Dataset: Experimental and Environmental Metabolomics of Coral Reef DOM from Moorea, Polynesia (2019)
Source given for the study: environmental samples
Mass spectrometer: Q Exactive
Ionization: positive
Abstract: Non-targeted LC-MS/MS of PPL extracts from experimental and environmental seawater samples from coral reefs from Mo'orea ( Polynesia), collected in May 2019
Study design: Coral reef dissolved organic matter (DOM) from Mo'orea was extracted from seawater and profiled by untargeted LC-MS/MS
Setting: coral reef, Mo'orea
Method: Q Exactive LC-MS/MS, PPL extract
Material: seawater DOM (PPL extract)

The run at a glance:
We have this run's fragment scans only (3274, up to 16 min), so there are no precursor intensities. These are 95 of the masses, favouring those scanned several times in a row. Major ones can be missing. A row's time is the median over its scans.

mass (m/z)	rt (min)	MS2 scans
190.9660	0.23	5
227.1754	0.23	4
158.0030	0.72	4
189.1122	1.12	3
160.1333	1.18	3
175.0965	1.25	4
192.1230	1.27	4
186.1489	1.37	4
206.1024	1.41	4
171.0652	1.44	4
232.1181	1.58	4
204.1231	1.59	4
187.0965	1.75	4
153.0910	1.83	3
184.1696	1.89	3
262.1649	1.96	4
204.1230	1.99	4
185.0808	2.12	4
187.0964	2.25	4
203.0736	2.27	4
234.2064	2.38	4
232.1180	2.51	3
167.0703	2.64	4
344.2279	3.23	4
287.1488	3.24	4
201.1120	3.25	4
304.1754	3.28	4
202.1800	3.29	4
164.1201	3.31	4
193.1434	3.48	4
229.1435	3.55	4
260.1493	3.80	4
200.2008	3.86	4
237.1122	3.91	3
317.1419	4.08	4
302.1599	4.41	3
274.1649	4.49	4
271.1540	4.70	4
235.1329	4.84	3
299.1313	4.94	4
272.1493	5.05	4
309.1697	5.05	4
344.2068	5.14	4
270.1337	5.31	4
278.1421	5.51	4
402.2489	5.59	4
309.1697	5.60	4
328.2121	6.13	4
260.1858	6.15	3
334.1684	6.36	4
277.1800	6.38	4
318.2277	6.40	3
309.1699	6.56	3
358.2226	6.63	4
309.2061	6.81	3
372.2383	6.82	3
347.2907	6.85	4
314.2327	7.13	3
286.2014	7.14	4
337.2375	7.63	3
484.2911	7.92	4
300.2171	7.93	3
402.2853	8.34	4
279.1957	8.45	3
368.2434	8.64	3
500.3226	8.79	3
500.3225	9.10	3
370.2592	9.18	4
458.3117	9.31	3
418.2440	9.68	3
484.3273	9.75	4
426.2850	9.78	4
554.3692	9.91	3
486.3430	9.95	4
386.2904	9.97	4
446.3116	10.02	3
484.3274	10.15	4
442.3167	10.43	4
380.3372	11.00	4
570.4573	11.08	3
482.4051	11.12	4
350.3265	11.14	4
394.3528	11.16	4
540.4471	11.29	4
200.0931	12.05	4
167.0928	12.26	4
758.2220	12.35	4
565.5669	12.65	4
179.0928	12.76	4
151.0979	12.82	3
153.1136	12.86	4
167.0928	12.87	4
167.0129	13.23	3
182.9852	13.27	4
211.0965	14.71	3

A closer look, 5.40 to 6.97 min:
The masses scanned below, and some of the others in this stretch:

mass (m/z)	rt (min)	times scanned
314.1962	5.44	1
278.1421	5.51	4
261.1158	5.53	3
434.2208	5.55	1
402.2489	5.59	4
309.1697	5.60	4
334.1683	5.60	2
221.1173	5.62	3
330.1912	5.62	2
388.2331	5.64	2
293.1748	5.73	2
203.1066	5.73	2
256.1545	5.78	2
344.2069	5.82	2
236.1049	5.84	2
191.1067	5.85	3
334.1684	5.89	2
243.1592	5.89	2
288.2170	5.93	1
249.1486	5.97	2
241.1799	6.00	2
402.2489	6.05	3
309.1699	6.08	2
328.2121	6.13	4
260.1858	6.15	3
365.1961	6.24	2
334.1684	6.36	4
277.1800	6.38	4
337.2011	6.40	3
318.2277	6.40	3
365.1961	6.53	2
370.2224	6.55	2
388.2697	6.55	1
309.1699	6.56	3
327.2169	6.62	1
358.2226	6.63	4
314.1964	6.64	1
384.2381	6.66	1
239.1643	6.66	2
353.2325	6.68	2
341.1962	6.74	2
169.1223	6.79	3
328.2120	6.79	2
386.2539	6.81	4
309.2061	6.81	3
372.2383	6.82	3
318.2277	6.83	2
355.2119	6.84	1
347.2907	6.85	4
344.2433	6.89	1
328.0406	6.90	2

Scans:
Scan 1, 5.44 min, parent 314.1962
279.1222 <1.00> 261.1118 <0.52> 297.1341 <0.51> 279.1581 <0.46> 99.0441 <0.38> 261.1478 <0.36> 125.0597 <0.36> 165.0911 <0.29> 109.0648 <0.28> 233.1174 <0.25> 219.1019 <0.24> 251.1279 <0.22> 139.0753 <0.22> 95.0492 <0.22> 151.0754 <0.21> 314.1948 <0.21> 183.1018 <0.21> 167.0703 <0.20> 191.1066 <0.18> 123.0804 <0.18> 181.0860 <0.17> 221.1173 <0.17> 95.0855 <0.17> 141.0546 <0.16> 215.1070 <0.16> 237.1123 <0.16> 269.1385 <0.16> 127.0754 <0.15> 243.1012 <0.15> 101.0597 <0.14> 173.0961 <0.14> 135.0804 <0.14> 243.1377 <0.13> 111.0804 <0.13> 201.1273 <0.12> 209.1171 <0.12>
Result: Ion C16H28NO5+, likely [M+NH4]+ of C16H24O5; structure open. (p = 0.88).
Annotated peaks:
- m/z 95.0492 C6H7O+
- m/z 95.0855 C7H11+
- m/z 99.0441 C5H7O2+
- m/z 101.0597 C5H9O2+
- m/z 109.0648 C7H9O+
- m/z 111.0804 C7H11O+
- m/z 125.0597 C7H9O2+
- m/z 139.0753 C8H11O2+
- m/z 141.0546 C7H9O3+
- m/z 151.0754 C9H11O2+
- m/z 167.0703 C9H11O3+
- m/z 181.0860 C10H13O3+
- m/z 183.1018 C10H15O3+
- m/z 201.1273 C14H17O+
- m/z 209.1171 C12H17O3+
- m/z 215.1070 C14H15O2+
- m/z 219.1019 C13H15O3+
- m/z 221.1173 C13H17O3+
- m/z 233.1174 C14H17O3+
- m/z 237.1123 C13H17O4+
- m/z 243.1377 C16H19O2+
- m/z 251.1279 C14H19O4+
- m/z 261.1478 C16H21O3+
- m/z 269.1385 C14H21O5+
- m/z 314.1948 C16H28NO5+ precursor

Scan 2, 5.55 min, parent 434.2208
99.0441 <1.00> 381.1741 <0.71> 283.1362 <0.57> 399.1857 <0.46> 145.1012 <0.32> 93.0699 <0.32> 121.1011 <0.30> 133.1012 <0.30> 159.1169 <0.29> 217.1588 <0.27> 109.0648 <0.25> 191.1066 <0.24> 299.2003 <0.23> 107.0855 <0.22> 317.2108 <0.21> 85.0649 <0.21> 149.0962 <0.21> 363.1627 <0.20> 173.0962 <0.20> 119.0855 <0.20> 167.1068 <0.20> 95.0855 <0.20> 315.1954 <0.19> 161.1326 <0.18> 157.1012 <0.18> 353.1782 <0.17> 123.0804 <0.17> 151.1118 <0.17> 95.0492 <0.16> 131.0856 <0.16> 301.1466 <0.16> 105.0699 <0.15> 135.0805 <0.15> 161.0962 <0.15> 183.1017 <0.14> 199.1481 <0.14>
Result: By mass alone: 161.1326 C12H17+, 157.1012 C12H13+, 119.0855 C9H11+, 109.0648 C7H9O+, 107.0855 C8H11+, 105.0699 C8H9+, 99.0441 C5H7O2+, 95.0855 C7H11+, 95.0492 C6H7O+, 93.0699 C7H9+, 85.0649 C5H9O+. Ranked ion formulas (unconfirmed): C20H36NO7S+, score 0.27.

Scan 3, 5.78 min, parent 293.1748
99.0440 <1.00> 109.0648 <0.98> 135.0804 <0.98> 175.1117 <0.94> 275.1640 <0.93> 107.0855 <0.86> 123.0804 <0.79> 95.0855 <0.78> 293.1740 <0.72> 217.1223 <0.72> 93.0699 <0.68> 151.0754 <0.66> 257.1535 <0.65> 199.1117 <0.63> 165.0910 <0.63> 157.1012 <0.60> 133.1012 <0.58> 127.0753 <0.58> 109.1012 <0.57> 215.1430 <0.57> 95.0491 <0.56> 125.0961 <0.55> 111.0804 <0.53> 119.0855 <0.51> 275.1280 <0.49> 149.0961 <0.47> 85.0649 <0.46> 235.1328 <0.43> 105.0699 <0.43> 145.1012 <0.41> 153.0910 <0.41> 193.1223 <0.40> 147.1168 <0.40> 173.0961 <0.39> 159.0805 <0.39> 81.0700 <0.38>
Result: Ion formula C17H25O4+; adduct and structure open. (p = 1.00).
Annotated peaks:
- m/z 81.0700 C6H9+
- m/z 85.0649 C5H9O+
- m/z 93.0699 C7H9+
- m/z 95.0491 C6H7O+
- m/z 95.0855 C7H11+
- m/z 99.0440 C5H7O2+
- m/z 105.0699 C8H9+
- m/z 107.0855 C8H11+
- m/z 109.0648 C7H9O+
- m/z 109.1012 C8H13+
- m/z 111.0804 C7H11O+
- m/z 119.0855 C9H11+
- m/z 151.0754 C9H11O2+
- m/z 157.1012 C12H13+
- m/z 159.0805 C11H11O+
- m/z 173.0961 C12H13O+
- m/z 175.1117 C12H15O+
- m/z 193.1223 C12H17O2+
- m/z 199.1117 C14H15O+
- m/z 215.1430 C15H19O+
- m/z 217.1223 C14H17O2+
- m/z 235.1328 C14H19O3+
- m/z 257.1535 C17H21O2+
- m/z 275.1640 C17H23O3+
- m/z 293.1740 C17H25O4+ precursor

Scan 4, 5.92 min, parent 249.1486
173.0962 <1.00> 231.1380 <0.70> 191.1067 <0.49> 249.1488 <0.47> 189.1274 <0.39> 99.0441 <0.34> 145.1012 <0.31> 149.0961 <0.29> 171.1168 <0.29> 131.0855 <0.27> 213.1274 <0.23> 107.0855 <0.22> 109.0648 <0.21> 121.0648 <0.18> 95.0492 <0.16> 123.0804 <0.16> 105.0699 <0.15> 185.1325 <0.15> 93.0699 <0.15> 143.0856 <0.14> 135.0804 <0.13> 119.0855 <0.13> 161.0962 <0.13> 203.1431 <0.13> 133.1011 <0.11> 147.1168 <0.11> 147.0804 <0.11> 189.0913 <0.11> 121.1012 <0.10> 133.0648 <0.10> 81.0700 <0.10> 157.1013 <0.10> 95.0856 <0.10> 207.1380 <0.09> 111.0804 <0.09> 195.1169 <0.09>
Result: Ion formula C15H21O3+; adduct and structure open. (p = 0.98). Class: Prenol lipids. This scan alone may not settle the call.
Annotated peaks:
- m/z 81.0700 C6H9+
- m/z 93.0699 C7H9+
- m/z 95.0492 C6H7O+
- m/z 95.0856 C7H11+
- m/z 99.0441 C5H7O2+
- m/z 105.0699 C8H9+
- m/z 107.0855 C8H11+
- m/z 109.0648 C7H9O+
- m/z 111.0804 C7H11O+
- m/z 119.0855 C9H11+
- m/z 133.0648 C9H9O+
- m/z 143.0856 C11H11+
- m/z 147.0804 C10H11O+
- m/z 157.1013 C12H13+
- m/z 161.0962 C11H13O+
- m/z 171.1168 C13H15+
- m/z 173.0962 C12H13O+
- m/z 185.1325 C14H17+
- m/z 189.0913 C12H13O2+
- m/z 189.1274 C13H17O+
- m/z 191.1067 C12H15O2+
- m/z 195.1169 C15H15+
- m/z 203.1431 C14H19O+
- m/z 207.1380 C13H19O2+
- m/z 213.1274 C15H17O+
- m/z 231.1380 C15H19O2+
- m/z 249.1488 C15H21O3+ precursor

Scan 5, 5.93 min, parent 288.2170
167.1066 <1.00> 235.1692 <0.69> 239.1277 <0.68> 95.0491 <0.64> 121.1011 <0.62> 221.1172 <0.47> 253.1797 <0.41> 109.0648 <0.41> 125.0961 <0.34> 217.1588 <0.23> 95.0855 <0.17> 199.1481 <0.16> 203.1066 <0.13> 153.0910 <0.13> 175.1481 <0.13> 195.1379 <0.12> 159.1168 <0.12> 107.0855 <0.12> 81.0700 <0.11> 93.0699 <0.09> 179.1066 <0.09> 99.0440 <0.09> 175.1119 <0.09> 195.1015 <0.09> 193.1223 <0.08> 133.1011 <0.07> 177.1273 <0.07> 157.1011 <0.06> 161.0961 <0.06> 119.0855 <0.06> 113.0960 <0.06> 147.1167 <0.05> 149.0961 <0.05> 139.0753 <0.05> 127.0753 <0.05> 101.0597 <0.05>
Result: Ion C15H30NO4+, likely [M+NH4]+ of C15H26O4; structure open. (p = 0.85).
Annotated peaks:
- m/z 81.0700 C6H9+
- m/z 93.0699 C7H9+
- m/z 95.0491 C6H7O+
- m/z 95.0855 C7H11+
- m/z 99.0440 C5H7O2+
- m/z 101.0597 C5H9O2+
- m/z 107.0855 C8H11+
- m/z 109.0648 C7H9O+
- m/z 113.0960 C7H13O+
- m/z 119.0855 C9H11+
- m/z 139.0753 C8H11O2+
- m/z 157.1011 C12H13+
- m/z 175.1119 C12H15O+
- m/z 175.1481 C13H19+
- m/z 177.1273 C12H17O+
- m/z 193.1223 C12H17O2+
- m/z 195.1379 C12H19O2+
- m/z 199.1481 C15H19+
- m/z 217.1588 C15H21O+
- m/z 235.1692 C15H23O2+
- m/z 253.1797 C15H25O3+

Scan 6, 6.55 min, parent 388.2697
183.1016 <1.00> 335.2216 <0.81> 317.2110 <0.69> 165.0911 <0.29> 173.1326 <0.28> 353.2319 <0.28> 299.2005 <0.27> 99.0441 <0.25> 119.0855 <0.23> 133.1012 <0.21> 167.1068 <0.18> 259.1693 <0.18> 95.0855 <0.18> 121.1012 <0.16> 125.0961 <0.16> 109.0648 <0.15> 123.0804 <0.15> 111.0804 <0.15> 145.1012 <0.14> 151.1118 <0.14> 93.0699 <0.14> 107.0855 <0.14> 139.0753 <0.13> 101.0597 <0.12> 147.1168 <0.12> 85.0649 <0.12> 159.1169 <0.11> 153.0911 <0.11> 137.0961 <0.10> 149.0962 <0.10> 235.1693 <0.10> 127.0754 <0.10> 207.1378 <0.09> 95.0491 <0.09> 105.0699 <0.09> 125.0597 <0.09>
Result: Ion C20H38NO6+, likely [M+NH4]+ of C20H34O6; structure open. (p = 0.99).
Annotated peaks:
- m/z 85.0649 C5H9O+
- m/z 93.0699 C7H9+
- m/z 95.0491 C6H7O+
- m/z 95.0855 C7H11+
- m/z 99.0441 C5H7O2+
- m/z 101.0597 C5H9O2+
- m/z 105.0699 C8H9+
- m/z 107.0855 C8H11+
- m/z 109.0648 C7H9O+
- m/z 111.0804 C7H11O+
- m/z 119.0855 C9H11+
- m/z 125.0597 C7H9O2+
- m/z 139.0753 C8H11O2+
- m/z 173.1326 C13H17+
- m/z 183.1016 C10H15O3+
- m/z 207.1378 C13H19O2+
- m/z 259.1693 C17H23O2+
- m/z 299.2005 C20H27O2+
- m/z 317.2110 C20H29O3+
- m/z 335.2216 C20H31O4+
- m/z 353.2319 C20H33O5+

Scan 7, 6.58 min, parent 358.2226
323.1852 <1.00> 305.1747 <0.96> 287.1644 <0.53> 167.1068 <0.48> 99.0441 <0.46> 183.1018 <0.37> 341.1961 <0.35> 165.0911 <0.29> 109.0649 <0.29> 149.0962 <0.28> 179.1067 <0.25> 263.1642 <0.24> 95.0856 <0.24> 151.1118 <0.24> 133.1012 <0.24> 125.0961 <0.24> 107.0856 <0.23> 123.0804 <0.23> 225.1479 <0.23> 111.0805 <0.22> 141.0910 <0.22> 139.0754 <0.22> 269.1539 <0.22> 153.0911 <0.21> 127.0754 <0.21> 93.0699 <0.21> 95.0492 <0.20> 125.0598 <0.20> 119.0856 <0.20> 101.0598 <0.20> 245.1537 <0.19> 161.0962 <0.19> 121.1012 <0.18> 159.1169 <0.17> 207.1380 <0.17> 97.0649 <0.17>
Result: Ion C18H32NO6+, likely [M+NH4]+ of C18H28O6; structure open. (p = 0.99).
Annotated peaks:
- m/z 93.0699 C7H9+
- m/z 95.0492 C6H7O+
- m/z 95.0856 C7H11+
- m/z 97.0649 C6H9O+
- m/z 99.0441 C5H7O2+
- m/z 101.0598 C5H9O2+
- m/z 107.0856 C8H11+
- m/z 109.0649 C7H9O+
- m/z 111.0805 C7H11O+
- m/z 119.0856 C9H11+
- m/z 125.0598 C7H9O2+
- m/z 139.0754 C8H11O2+
- m/z 141.0910 C8H13O2+
- m/z 161.0962 C11H13O+
- m/z 179.1067 C11H15O2+
- m/z 183.1018 C10H15O3+
- m/z 207.1380 C13H19O2+
- m/z 225.1479 C13H21O3+
- m/z 245.1537 C16H21O2+
- m/z 263.1642 C16H23O3+
- m/z 269.1539 C18H21O2+
- m/z 287.1644 C18H23O3+
- m/z 305.1747 C18H25O4+
- m/z 323.1852 C18H27O5+
- m/z 341.1961 C18H29O6+

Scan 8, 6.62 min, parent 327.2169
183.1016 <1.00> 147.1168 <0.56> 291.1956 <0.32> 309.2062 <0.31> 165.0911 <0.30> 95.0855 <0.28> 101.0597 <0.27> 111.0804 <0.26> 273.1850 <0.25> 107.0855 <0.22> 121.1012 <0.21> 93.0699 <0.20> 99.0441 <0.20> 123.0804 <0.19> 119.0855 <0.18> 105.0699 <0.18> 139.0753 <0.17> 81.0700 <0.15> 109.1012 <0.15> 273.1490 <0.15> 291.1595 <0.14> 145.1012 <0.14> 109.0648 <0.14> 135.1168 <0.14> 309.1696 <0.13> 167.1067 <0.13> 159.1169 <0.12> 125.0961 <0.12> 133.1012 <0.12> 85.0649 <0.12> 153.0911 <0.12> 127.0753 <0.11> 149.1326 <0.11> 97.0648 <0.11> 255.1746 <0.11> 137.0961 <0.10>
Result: Ion formula C18H31O5+; adduct and structure open. (p = 1.00).
Annotated peaks:
- m/z 81.0700 C6H9+
- m/z 85.0649 C5H9O+
- m/z 93.0699 C7H9+
- m/z 95.0855 C7H11+
- m/z 97.0648 C6H9O+
- m/z 99.0441 C5H7O2+
- m/z 101.0597 C5H9O2+
- m/z 105.0699 C8H9+
- m/z 107.0855 C8H11+
- m/z 109.0648 C7H9O+
- m/z 109.1012 C8H13+
- m/z 111.0804 C7H11O+
- m/z 119.0855 C9H11+
- m/z 135.1168 C10H15+
- m/z 139.0753 C8H11O2+
- m/z 149.1326 C11H17+
- m/z 183.1016 C10H15O3+
- m/z 255.1746 C18H23O+
- m/z 273.1850 C18H25O2+
- m/z 291.1956 C18H27O3+
- m/z 309.2062 C18H29O4+

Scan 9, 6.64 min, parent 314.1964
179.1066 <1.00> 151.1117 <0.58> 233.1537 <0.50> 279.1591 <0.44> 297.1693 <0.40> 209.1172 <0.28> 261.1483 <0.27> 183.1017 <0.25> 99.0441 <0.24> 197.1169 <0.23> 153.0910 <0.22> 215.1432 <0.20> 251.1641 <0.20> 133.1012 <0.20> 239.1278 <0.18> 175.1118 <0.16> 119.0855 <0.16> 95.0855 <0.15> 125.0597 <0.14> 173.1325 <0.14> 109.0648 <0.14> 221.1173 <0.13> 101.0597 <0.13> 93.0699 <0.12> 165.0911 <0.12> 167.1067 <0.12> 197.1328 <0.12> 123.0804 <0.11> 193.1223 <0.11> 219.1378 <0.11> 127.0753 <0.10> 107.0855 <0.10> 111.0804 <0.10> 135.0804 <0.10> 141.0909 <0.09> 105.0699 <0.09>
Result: Ion C16H28NO5+, likely [M+NH4]+ of C16H24O5; structure open. (p = 0.99).
Annotated peaks:
- m/z 93.0699 C7H9+
- m/z 95.0855 C7H11+
- m/z 99.0441 C5H7O2+
- m/z 101.0597 C5H9O2+
- m/z 105.0699 C8H9+
- m/z 107.0855 C8H11+
- m/z 109.0648 C7H9O+
- m/z 111.0804 C7H11O+
- m/z 119.0855 C9H11+
- m/z 125.0597 C7H9O2+
- m/z 141.0909 C8H13O2+
- m/z 173.1325 C13H17+
- m/z 179.1066 C11H15O2+
- m/z 183.1017 C10H15O3+
- m/z 193.1223 C12H17O2+
- m/z 197.1169 C11H17O3+
- m/z 197.1328 C15H17+
- m/z 209.1172 C12H17O3+
- m/z 215.1432 C15H19O+
- m/z 219.1378 C14H19O2+
- m/z 221.1173 C13H17O3+
- m/z 233.1537 C15H21O2+
- m/z 239.1278 C13H19O4+
- m/z 251.1641 C15H23O3+
- m/z 261.1483 C16H21O3+
- m/z 279.1591 C16H23O4+
- m/z 297.1693 C16H25O5+

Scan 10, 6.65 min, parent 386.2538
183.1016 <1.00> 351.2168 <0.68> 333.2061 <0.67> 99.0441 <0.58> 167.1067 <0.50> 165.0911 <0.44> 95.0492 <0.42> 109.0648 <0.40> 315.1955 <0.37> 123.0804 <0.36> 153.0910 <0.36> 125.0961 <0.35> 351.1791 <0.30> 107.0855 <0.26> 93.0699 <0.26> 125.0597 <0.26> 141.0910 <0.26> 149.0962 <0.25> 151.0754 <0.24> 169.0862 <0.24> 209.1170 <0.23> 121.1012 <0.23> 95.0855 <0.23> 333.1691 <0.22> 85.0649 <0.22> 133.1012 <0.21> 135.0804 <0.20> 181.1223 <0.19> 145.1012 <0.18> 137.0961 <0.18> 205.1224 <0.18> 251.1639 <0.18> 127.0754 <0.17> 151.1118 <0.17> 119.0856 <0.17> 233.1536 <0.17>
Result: Ion C20H36NO6+, likely [M+NH4]+ of C20H32O6; structure open. (p = 0.98).
Annotated peaks:
- m/z 85.0649 C5H9O+
- m/z 93.0699 C7H9+
- m/z 95.0492 C6H7O+
- m/z 95.0855 C7H11+
- m/z 99.0441 C5H7O2+
- m/z 107.0855 C8H11+
- m/z 109.0648 C7H9O+
- m/z 119.0856 C9H11+
- m/z 125.0597 C7H9O2+
- m/z 141.0910 C8H13O2+
- m/z 151.0754 C9H11O2+
- m/z 169.0862 C9H13O3+
- m/z 181.1223 C11H17O2+
- m/z 183.1016 C10H15O3+
- m/z 205.1224 C13H17O2+
- m/z 209.1170 C12H17O3+
- m/z 251.1639 C15H23O3+
- m/z 315.1955 C20H27O3+
- m/z 333.2061 C20H29O4+
- m/z 351.2168 C20H31O5+

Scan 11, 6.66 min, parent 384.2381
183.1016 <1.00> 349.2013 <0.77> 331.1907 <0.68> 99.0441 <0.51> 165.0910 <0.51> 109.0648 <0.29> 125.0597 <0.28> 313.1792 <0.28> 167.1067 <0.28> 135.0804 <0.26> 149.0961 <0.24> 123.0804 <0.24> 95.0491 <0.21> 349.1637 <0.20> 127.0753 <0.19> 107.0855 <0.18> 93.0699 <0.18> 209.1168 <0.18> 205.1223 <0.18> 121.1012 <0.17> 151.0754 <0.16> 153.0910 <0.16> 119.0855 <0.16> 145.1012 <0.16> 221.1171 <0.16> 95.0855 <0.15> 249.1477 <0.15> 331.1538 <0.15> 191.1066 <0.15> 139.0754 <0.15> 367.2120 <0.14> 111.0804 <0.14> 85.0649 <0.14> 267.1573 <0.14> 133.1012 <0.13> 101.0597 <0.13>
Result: Ion C20H34NO6+, likely [M+NH4]+ of C20H30O6; structure open. (p = 0.96).
Annotated peaks:
- m/z 85.0649 C5H9O+
- m/z 93.0699 C7H9+
- m/z 95.0491 C6H7O+
- m/z 95.0855 C7H11+
- m/z 99.0441 C5H7O2+
- m/z 101.0597 C5H9O2+
- m/z 107.0855 C8H11+
- m/z 109.0648 C7H9O+
- m/z 111.0804 C7H11O+
- m/z 119.0855 C9H11+
- m/z 125.0597 C7H9O2+
- m/z 139.0754 C8H11O2+
- m/z 151.0754 C9H11O2+
- m/z 183.1016 C10H15O3+
- m/z 191.1066 C12H15O2+
- m/z 205.1223 C13H17O2+
- m/z 209.1168 C12H17O3+
- m/z 221.1171 C13H17O3+
- m/z 313.1792 C20H25O3+
- m/z 331.1907 C20H27O4+
- m/z 349.2013 C20H29O5+
- m/z 367.2120 C20H31O6+

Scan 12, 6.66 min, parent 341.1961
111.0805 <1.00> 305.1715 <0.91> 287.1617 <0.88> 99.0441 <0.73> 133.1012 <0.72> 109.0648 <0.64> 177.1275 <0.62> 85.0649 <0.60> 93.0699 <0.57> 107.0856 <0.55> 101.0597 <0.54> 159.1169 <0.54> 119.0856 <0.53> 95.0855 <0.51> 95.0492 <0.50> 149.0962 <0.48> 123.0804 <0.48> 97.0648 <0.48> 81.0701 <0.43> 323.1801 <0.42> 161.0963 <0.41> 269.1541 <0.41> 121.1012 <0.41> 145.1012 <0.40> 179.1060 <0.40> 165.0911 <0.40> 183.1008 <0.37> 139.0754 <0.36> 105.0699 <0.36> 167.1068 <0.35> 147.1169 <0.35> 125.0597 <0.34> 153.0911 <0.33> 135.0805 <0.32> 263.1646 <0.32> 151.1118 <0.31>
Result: Ion formula C18H29O6+; adduct and structure open. Another ion of the same compound would help confirm this. (p = 0.96).
Annotated peaks:
- m/z 81.0701 C6H9+
- m/z 85.0649 C5H9O+
- m/z 93.0699 C7H9+
- m/z 95.0492 C6H7O+
- m/z 95.0855 C7H11+
- m/z 97.0648 C6H9O+
- m/z 99.0441 C5H7O2+
- m/z 101.0597 C5H9O2+
- m/z 105.0699 C8H9+
- m/z 107.0856 C8H11+
- m/z 109.0648 C7H9O+
- m/z 111.0805 C7H11O+
- m/z 119.0856 C9H11+
- m/z 125.0597 C7H9O2+
- m/z 139.0754 C8H11O2+
- m/z 161.0963 C11H13O+
- m/z 177.1275 C12H17O+
- m/z 179.1060 C11H15O2+
- m/z 183.1008 C10H15O3+
- m/z 263.1646 C16H23O3+
- m/z 269.1541 C18H21O2+

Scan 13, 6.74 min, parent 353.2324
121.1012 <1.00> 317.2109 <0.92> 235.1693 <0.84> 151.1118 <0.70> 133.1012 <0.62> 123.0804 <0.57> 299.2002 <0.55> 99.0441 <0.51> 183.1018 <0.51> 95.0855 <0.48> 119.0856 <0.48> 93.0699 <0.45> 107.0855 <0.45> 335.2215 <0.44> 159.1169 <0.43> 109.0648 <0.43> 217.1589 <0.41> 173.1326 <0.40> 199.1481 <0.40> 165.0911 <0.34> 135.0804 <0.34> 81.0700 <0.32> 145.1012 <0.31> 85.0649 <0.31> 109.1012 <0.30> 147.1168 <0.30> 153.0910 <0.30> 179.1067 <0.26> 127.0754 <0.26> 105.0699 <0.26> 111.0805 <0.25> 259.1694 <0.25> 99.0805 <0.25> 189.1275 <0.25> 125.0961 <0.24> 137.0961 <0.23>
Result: Ion C20H33O5+, likely [M+H]+ of C20H32O5; structure open. (p = 0.85).
Annotated peaks:
- m/z 81.0700 C6H9+
- m/z 85.0649 C5H9O+
- m/z 93.0699 C7H9+
- m/z 95.0855 C7H11+
- m/z 99.0441 C5H7O2+
- m/z 99.0805 C6H11O+
- m/z 105.0699 C8H9+
- m/z 107.0855 C8H11+
- m/z 109.0648 C7H9O+
- m/z 109.1012 C8H13+
- m/z 111.0805 C7H11O+
- m/z 119.0856 C9H11+
- m/z 173.1326 C13H17+
- m/z 179.1067 C11H15O2+
- m/z 183.1018 C10H15O3+
- m/z 189.1275 C13H17O+
- m/z 217.1589 C15H21O+
- m/z 235.1693 C15H23O2+
- m/z 259.1694 C17H23O2+
- m/z 299.2002 C20H27O2+
- m/z 317.2109 C20H29O3+
- m/z 335.2215 C20H31O4+

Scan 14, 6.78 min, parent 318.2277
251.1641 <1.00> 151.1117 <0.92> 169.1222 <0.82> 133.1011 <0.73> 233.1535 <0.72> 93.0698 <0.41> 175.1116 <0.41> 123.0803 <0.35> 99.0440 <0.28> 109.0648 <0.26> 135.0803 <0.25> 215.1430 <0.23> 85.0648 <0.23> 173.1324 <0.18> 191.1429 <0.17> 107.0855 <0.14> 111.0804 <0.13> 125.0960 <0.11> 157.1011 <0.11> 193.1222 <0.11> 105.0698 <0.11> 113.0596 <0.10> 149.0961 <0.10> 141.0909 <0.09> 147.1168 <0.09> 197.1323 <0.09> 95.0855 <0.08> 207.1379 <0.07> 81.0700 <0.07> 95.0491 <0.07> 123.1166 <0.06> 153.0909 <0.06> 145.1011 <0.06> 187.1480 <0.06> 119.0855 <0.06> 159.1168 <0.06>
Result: Ion C16H32NO5+, likely [M+NH4]+ of C16H28O5; structure open. (p = 0.91).
Annotated peaks:
- m/z 81.0700 C6H9+
- m/z 85.0648 C5H9O+
- m/z 93.0698 C7H9+
- m/z 95.0491 C6H7O+
- m/z 95.0855 C7H11+
- m/z 99.0440 C5H7O2+
- m/z 105.0698 C8H9+
- m/z 107.0855 C8H11+
- m/z 109.0648 C7H9O+
- m/z 111.0804 C7H11O+
- m/z 113.0596 C6H9O2+
- m/z 119.0855 C9H11+
- m/z 123.1166 C9H15+
- m/z 141.0909 C8H13O2+
- m/z 157.1011 C12H13+
- m/z 169.1222 C10H17O2+
- m/z 173.1324 C13H17+
- m/z 187.1480 C14H19+
- m/z 191.1429 C13H19O+
- m/z 207.1379 C13H19O2+
- m/z 215.1430 C15H19O+
- m/z 233.1535 C15H21O2+
- m/z 251.1641 C15H23O3+

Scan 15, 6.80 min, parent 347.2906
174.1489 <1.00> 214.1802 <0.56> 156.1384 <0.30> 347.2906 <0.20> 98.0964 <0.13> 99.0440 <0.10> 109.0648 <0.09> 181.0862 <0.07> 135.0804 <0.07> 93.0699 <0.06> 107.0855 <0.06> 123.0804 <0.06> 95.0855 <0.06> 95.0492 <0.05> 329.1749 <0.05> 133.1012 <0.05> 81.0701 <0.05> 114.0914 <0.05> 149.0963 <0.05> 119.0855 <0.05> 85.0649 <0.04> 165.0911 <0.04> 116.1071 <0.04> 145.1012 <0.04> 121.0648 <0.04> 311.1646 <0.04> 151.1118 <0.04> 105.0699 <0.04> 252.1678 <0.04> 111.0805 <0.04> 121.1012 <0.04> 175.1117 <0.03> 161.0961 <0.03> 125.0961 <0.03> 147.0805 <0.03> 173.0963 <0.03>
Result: Ion formula C18H39N2O4+; adduct and structure open. (p = 0.92).
Annotated peaks:
- m/z 81.0701 C6H9+
- m/z 85.0649 C5H9O+
- m/z 93.0699 C7H9+
- m/z 95.0492 C6H7O+
- m/z 95.0855 C7H11+
- m/z 98.0964 C6H12N+
- m/z 99.0440 C5H7O2+
- m/z 107.0855 C8H11+
- m/z 109.0648 C7H9O+
- m/z 114.0914 C6H12NO+
- m/z 116.1071 C6H14NO+
- m/z 119.0855 C9H11+
- m/z 156.1384 C9H18NO+
- m/z 174.1489 C9H20NO2+
- m/z 181.0862 C10H13O3+
- m/z 214.1802 C12H24NO2+
- m/z 347.2906 C18H39N2O4+ precursor

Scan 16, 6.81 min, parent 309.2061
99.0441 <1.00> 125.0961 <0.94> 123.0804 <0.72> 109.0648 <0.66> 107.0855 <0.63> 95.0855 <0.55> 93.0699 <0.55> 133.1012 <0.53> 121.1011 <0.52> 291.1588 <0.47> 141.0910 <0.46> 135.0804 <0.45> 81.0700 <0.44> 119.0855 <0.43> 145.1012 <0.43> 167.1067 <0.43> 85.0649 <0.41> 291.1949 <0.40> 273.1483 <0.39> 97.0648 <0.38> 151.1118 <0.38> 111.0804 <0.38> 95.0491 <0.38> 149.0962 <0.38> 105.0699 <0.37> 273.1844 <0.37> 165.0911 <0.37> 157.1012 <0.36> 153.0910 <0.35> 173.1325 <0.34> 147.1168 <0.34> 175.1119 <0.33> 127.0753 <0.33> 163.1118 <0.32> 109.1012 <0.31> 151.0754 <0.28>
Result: Ion formula C18H29O4+; adduct and structure open. (p = 0.98).
Annotated peaks:
- m/z 81.0700 C6H9+
- m/z 85.0649 C5H9O+
- m/z 93.0699 C7H9+
- m/z 95.0491 C6H7O+
- m/z 95.0855 C7H11+
- m/z 97.0648 C6H9O+
- m/z 99.0441 C5H7O2+
- m/z 105.0699 C8H9+
- m/z 107.0855 C8H11+
- m/z 109.0648 C7H9O+
- m/z 109.1012 C8H13+
- m/z 111.0804 C7H11O+
- m/z 119.0855 C9H11+
- m/z 141.0910 C8H13O2+
- m/z 151.0754 C9H11O2+
- m/z 157.1012 C12H13+
- m/z 163.1118 C11H15O+
- m/z 173.1325 C13H17+
- m/z 175.1119 C12H15O+
- m/z 273.1844 C18H25O2+
- m/z 291.1949 C18H27O3+

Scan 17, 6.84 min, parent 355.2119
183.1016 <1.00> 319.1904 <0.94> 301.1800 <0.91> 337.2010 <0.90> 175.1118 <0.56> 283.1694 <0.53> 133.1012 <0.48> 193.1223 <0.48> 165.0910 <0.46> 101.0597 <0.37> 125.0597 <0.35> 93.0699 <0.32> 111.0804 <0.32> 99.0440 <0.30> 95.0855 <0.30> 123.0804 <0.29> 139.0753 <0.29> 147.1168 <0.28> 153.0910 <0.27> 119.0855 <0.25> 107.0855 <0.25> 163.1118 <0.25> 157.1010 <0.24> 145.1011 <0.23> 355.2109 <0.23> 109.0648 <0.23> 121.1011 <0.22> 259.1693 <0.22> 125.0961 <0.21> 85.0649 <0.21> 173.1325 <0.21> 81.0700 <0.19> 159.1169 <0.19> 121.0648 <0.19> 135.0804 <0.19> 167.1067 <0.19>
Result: Ion formula C19H31O6+; adduct and structure open. (p = 0.97).
Annotated peaks:
- m/z 81.0700 C6H9+
- m/z 85.0649 C5H9O+
- m/z 93.0699 C7H9+
- m/z 95.0855 C7H11+
- m/z 99.0440 C5H7O2+
- m/z 101.0597 C5H9O2+
- m/z 107.0855 C8H11+
- m/z 109.0648 C7H9O+
- m/z 111.0804 C7H11O+
- m/z 119.0855 C9H11+
- m/z 125.0597 C7H9O2+
- m/z 139.0753 C8H11O2+
- m/z 157.1010 C12H13+
- m/z 163.1118 C11H15O+
- m/z 173.1325 C13H17+
- m/z 175.1118 C12H15O+
- m/z 183.1016 C10H15O3+
- m/z 193.1223 C12H17O2+
- m/z 259.1693 C17H23O2+
- m/z 283.1694 C19H23O2+
- m/z 301.1800 C19H25O3+
- m/z 319.1904 C19H27O4+
- m/z 337.2010 C19H29O5+
- m/z 355.2109 C19H31O6+ precursor

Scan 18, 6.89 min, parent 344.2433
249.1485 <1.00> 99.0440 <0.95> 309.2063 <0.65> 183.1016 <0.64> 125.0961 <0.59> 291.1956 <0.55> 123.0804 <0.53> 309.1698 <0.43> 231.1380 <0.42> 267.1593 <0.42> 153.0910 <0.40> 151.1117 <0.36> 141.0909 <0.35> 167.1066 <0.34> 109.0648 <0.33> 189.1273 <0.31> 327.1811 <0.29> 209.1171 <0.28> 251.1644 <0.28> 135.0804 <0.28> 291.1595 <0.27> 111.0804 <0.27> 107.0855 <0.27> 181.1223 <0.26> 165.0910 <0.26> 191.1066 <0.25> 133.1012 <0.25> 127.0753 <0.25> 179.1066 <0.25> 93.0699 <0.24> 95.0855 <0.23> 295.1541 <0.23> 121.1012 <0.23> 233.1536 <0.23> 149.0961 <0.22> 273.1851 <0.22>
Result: Ion C18H34NO5+, likely [M+NH4]+ of C18H30O5; structure open. (p = 0.90).
Annotated peaks:
- m/z 93.0699 C7H9+
- m/z 95.0855 C7H11+
- m/z 99.0440 C5H7O2+
- m/z 107.0855 C8H11+
- m/z 109.0648 C7H9O+
- m/z 111.0804 C7H11O+
- m/z 141.0909 C8H13O2+
- m/z 179.1066 C11H15O2+
- m/z 181.1223 C11H17O2+
- m/z 183.1016 C10H15O3+
- m/z 189.1273 C13H17O+
- m/z 231.1380 C15H19O2+
- m/z 233.1536 C15H21O2+
- m/z 249.1485 C15H21O3+
- m/z 251.1644 C15H23O3+
- m/z 267.1593 C15H23O4+
- m/z 273.1851 C18H25O2+
- m/z 291.1956 C18H27O3+
- m/z 309.2063 C18H29O4+

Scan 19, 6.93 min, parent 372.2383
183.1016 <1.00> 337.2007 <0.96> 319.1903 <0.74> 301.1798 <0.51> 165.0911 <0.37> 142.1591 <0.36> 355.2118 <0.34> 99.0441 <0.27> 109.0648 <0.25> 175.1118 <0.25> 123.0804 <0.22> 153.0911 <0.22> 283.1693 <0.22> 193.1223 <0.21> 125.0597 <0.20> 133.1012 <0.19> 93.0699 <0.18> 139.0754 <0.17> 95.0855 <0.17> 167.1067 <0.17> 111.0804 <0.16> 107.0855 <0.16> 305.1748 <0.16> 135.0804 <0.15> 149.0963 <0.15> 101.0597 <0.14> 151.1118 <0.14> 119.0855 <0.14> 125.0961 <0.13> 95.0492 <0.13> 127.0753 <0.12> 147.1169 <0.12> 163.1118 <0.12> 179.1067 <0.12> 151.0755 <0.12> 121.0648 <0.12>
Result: Ion formula C19H34NO6+; adduct and structure open. (p = 1.00).
Annotated peaks:
- m/z 93.0699 C7H9+
- m/z 95.0492 C6H7O+
- m/z 95.0855 C7H11+
- m/z 99.0441 C5H7O2+
- m/z 101.0597 C5H9O2+
- m/z 107.0855 C8H11+
- m/z 109.0648 C7H9O+
- m/z 111.0804 C7H11O+
- m/z 119.0855 C9H11+
- m/z 125.0597 C7H9O2+
- m/z 139.0754 C8H11O2+
- m/z 151.0755 C9H11O2+
- m/z 163.1118 C11H15O+
- m/z 175.1118 C12H15O+
- m/z 179.1067 C11H15O2+
- m/z 183.1016 C10H15O3+
- m/z 193.1223 C12H17O2+
- m/z 283.1693 C19H23O2+
- m/z 301.1798 C19H25O3+
- m/z 305.1748 C18H25O4+
- m/z 319.1903 C19H27O4+
- m/z 337.2007 C19H29O5+
- m/z 355.2118 C19H31O6+

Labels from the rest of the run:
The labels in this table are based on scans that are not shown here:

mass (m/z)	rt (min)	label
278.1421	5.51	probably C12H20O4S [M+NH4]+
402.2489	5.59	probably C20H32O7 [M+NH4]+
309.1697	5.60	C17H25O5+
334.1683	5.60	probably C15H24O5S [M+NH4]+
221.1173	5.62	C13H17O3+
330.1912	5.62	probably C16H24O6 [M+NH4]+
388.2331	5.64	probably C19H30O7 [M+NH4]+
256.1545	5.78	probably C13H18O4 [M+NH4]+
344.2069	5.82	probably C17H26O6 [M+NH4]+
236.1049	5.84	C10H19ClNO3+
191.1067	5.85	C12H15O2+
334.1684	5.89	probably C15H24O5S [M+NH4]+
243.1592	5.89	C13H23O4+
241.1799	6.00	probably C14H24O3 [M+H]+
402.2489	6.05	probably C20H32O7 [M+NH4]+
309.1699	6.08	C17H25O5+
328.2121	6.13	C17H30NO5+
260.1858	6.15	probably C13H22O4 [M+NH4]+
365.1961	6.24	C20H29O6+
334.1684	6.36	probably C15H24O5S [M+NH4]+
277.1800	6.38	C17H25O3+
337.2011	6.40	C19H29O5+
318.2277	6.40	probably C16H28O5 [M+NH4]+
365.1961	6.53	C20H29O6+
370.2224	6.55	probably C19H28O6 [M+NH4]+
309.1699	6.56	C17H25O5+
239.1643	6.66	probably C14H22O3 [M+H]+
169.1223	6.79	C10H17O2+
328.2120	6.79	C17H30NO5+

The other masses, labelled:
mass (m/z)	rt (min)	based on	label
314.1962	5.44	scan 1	probably C16H24O5 [M+NH4]+
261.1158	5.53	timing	probably [M+H]+ of the molecule that gives 278.1421 (C12H20O4S)
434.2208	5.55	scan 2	unknown
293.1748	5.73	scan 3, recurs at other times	C17H25O4+ (perhaps background, or a peak's tail)
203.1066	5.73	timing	probably [M+H-2H2O]+ of the molecule that gives 256.1545 (C13H18O4)
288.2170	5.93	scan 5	probably C15H26O4 [M+NH4]+
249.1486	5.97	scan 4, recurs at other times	probably C15H21O3+ (perhaps background, or a peak's tail)
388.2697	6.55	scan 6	probably C20H34O6 [M+NH4]+
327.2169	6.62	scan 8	C18H31O5+
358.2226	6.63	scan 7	probably C18H28O6 [M+NH4]+
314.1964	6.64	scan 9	probably C16H24O5 [M+NH4]+
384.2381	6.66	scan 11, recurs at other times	probably C20H30O6 [M+NH4]+ (perhaps background, or a peak's tail)
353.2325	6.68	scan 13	probably C20H32O5 [M+H]+
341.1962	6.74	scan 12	probably C18H29O6+
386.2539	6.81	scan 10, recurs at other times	probably C20H32O6 [M+NH4]+ (perhaps background, or a peak's tail)
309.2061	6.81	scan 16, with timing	probably [M+H-H2O]+ of the molecule that gives 344.2433 (C18H30O5)
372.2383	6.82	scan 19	C19H34NO6+
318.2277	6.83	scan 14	probably C16H28O5 [M+NH4]+
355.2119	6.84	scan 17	C19H31O6+
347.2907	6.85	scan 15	C18H39N2O4+
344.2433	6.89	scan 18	probably C18H30O5 [M+NH4]+
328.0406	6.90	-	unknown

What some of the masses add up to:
- At 5.51 min, 2 masses probably come from one molecule, C12H20O4S: 278.1421 [M+NH4]+ and 261.1158 [M+H]+.
- At 5.78 min, 2 masses probably come from one molecule, C13H18O4: 256.1545 [M+NH4]+ and 203.1066 [M+H-2H2O]+.
- At 6.89 min, 2 masses probably come from one molecule, C18H30O5: 344.2433 [M+NH4]+ and 309.2061 [M+H-H2O]+.